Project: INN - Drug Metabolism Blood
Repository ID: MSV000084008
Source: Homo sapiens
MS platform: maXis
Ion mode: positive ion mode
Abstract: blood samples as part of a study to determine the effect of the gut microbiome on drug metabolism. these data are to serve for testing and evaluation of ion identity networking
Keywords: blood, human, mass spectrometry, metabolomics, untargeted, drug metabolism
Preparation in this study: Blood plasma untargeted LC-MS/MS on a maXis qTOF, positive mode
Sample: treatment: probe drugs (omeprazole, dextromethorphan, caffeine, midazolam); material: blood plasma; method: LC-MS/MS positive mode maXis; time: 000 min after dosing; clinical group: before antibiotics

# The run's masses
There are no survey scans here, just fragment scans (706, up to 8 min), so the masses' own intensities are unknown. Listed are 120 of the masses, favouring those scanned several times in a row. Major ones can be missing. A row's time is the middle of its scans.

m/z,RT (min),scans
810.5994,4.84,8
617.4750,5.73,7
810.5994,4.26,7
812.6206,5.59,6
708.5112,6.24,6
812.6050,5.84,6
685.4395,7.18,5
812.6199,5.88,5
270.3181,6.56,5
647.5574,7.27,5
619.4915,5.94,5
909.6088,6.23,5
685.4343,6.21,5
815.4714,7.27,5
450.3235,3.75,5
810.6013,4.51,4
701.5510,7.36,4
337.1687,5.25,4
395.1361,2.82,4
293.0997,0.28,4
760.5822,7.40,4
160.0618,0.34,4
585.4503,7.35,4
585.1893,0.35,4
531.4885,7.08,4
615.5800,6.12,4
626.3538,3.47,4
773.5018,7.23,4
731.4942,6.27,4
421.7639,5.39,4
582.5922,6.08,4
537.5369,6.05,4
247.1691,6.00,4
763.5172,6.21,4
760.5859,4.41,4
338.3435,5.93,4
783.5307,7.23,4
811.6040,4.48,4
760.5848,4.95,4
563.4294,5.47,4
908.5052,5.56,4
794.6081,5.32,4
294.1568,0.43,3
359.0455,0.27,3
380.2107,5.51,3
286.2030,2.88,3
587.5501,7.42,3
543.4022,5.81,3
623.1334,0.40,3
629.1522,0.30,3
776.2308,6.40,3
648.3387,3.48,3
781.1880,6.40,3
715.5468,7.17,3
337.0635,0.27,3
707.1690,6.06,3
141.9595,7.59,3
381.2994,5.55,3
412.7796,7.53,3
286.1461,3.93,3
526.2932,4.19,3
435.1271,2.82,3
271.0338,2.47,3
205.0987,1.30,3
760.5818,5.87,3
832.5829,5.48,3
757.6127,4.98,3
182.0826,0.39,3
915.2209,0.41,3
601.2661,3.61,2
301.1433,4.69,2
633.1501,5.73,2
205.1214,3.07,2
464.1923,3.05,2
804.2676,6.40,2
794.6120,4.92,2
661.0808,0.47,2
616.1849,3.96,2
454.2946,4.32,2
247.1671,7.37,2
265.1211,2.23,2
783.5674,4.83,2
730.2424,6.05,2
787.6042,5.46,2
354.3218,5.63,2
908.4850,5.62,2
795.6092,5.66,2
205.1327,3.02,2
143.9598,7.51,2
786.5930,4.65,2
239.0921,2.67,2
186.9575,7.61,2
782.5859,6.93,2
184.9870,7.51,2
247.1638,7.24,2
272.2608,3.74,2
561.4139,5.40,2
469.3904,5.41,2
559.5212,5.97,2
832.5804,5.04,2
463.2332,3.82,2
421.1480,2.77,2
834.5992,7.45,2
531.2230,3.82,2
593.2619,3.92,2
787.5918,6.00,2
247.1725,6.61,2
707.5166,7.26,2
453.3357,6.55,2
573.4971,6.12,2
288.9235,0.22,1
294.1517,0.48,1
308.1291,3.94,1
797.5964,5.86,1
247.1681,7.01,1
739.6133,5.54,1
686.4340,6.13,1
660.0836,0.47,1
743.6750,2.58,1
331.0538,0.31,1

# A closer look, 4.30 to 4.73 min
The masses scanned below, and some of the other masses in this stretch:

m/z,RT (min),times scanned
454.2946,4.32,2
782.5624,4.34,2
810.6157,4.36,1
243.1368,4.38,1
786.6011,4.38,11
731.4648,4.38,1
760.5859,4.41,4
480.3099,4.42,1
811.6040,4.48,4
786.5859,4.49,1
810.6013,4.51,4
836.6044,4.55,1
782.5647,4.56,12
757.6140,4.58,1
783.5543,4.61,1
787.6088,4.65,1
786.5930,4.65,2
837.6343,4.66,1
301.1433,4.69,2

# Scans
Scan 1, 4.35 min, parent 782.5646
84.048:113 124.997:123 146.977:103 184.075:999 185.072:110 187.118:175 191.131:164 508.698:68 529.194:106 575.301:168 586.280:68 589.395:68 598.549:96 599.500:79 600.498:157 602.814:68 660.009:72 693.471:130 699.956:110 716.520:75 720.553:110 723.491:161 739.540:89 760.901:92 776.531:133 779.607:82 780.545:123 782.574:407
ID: Ion formula C42H82NNaO8P+; adduct and structure open. Another ion of the same compound would help confirm this.
Annotated peaks:
- 782.574 precursor
- 723.491 C39H73NaO8P+ (loss of C3H9N)
- 600.498 C36H67NNaO4+

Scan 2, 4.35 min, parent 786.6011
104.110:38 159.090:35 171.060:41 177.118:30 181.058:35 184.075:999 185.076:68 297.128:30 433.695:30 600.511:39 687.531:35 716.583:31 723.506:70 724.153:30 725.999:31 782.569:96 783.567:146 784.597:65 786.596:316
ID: PC 36:2, C44H84NO8P, [M+H]+; phosphatidylcholine by its class-specific fragments.

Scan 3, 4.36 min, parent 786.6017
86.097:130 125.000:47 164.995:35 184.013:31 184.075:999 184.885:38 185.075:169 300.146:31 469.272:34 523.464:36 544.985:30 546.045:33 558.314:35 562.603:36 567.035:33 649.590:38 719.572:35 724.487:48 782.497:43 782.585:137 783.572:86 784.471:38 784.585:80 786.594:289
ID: PC 36:2, C44H84NO8P, [M+H]+; phosphatidylcholine by its class-specific fragments. Only the total of carbons and double bonds is known.
Annotated peaks:
- 786.594 precursor
- 125.000 C2H6O4P+
- 86.097 C5H12N+

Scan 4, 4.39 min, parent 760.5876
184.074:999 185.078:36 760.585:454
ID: Fragments are those of a phosphatidylcholine. Mass fits PC 34:1, C42H82NO8P, as [M+H]+. Sum composition; the individual chains are not resolved.

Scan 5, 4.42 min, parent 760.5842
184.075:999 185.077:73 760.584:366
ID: Lipid: PC 34:1 (C42H82NO8P, [M+H]+).

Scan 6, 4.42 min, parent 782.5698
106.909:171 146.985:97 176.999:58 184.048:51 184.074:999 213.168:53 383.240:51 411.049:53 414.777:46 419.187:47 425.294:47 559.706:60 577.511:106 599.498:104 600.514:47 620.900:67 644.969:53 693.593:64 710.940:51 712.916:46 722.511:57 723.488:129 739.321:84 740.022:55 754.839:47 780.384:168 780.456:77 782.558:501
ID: Ion formula C42H82NNaO8P+; adduct and structure open. Another ion of the same compound would help confirm this.
Annotated peaks:
- 782.558 precursor
- 723.488 C39H73NaO8P+ (loss of C3H9N)
- 722.511 C39H74NNaO7P+ (loss of C3H8O)
- 146.985 C4H4O4P+

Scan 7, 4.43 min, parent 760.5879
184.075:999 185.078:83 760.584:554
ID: [M+H]+ of PC 34:1, C42H82NO8P (rule-based lipid annotation).

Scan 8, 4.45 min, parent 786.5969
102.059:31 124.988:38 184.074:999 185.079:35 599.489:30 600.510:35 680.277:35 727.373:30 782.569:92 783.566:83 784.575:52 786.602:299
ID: phosphatidylcholine; PC 36:2; C44H84NO8P; [M+H]+.

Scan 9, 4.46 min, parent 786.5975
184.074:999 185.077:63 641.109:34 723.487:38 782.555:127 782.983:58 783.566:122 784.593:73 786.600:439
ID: phosphatidylcholine; PC 36:2; C44H84NO8P; [M+H]+.

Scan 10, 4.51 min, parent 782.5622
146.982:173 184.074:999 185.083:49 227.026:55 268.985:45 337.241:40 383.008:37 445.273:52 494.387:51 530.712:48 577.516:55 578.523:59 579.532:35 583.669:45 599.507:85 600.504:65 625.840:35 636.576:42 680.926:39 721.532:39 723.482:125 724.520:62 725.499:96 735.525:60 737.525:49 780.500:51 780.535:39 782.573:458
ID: Best ion formula, uncertain: C42H82NNaO8P+.
Annotated peaks:
- 782.573 precursor
- 735.525 C41H77NaO7P+ (loss of CH5NO)
- 185.083 C9H13O4+
- 146.982 C2H5NaO4P+

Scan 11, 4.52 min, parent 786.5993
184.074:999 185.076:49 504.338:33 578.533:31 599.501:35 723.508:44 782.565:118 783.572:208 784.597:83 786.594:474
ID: Ion formula C44H85NO8P+; adduct and structure open. This scan alone may not settle the call.

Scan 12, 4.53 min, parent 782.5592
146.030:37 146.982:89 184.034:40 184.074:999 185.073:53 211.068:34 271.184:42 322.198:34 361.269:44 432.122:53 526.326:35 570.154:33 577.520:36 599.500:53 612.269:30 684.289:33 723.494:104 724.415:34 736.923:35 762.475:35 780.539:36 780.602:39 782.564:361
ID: Best ion formula, uncertain: C42H82NNaO8P+. Another ion of the same compound would help confirm this.
Annotated peaks:
- 782.564 precursor
- 723.494 C39H73NaO8P+ (loss of C3H9N)

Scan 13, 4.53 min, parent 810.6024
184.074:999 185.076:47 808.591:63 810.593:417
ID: phosphatidylcholine; PC 38:4; C46H84NO8P; [M+H]+.

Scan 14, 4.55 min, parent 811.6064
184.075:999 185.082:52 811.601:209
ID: Probably PC 38:4, C46H84NO8P, as [M+H]+. The selected precursor is its M+1 isotope peak.

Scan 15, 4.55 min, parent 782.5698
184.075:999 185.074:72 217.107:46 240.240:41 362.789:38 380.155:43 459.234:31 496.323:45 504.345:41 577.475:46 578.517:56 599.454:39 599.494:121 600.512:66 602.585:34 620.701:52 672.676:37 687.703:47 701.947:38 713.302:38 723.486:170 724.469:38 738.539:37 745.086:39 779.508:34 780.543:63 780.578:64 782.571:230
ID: A weak lead: PC 36:4, C44H80NO8P, [M+H]+.
Annotated peaks:
- 782.571 precursor
- 578.517 C36H68NO4+
- 577.475 C36H66O3P+
- 504.345 C26H51NO6P+
- 217.107 C10H17O5+

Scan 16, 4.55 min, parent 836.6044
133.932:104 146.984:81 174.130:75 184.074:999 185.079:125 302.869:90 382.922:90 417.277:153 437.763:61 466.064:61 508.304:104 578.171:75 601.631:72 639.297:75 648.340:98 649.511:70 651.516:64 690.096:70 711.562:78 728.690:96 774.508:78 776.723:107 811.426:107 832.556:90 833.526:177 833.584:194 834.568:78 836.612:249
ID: Best ion formula, uncertain: C48H85NO8P+. The selected precursor is its M+2 isotope peak.

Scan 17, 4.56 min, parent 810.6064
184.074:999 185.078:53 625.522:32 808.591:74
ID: Ion C46H85NO8P+, likely [M+H]+ of C46H84NO8P; structure open.

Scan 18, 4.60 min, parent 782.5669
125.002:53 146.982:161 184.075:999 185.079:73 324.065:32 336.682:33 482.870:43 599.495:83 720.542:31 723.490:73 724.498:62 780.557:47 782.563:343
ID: Ion formula C42H82NNaO8P+; adduct and structure open.
Annotated peaks:
- 782.563 precursor
- 723.490 C39H73NaO8P+ (loss of C3H9N)
- 146.982 C2H5NaO4P+

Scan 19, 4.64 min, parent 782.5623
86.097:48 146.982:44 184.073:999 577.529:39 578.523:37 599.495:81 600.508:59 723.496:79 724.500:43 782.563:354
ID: Best ion formula, uncertain: C42H82NNaO8P+.
Annotated peaks:
- 782.563 precursor
- 723.496 C39H73NaO8P+ (loss of C3H9N)
- 146.982 C2H5NaO4P+
- 86.097 C5H12N+

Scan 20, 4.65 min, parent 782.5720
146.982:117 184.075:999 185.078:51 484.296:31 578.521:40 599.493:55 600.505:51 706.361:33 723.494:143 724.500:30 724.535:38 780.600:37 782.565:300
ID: Ion formula C42H82NNaO8P+; adduct and structure open.
Annotated peaks:
- 782.565 precursor
- 723.494 C39H73NaO8P+ (loss of C3H9N)
- 146.982 C2H5NaO4P+

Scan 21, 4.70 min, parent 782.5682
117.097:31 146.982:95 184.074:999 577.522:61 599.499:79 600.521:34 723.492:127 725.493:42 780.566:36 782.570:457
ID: Ion formula C42H82NNaO8P+; adduct and structure open.
Annotated peaks:
- 782.570 precursor
- 723.492 C39H73NaO8P+ (loss of C3H9N)
- 146.982 C2H5NaO4P+

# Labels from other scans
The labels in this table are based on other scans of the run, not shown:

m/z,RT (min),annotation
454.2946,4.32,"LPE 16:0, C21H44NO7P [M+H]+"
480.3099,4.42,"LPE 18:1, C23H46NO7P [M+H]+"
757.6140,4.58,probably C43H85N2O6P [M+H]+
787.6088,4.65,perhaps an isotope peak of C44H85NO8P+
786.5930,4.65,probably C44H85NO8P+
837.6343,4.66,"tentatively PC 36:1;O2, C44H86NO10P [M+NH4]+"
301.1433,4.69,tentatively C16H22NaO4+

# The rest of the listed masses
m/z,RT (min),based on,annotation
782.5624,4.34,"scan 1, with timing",probably [M+Na]+ of the molecule that gives 760.5859 (PC 34:1)
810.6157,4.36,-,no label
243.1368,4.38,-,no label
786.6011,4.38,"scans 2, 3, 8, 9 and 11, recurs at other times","PC 36:2, C44H84NO8P [M+H]+ (perhaps background, or a peak's tail)"
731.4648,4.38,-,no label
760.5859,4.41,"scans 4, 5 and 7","PC 34:1, C42H82NO8P [M+H]+"
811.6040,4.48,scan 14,perhaps an isotope peak of C46H85NO8P+
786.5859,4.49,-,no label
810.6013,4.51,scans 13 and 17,"PC 38:4, C46H84NO8P [M+H]+"
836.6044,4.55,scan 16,perhaps an isotope peak of C48H85NO8P+
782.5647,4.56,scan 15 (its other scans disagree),"tentatively PC 36:4, C44H80NO8P [M+H]+"
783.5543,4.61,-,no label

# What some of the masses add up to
- At 4.41 min, 2 masses probably come from one molecule, PC 34:1 (C42H82NO8P): 760.5859 [M+H]+ and 782.5624 [M+Na]+.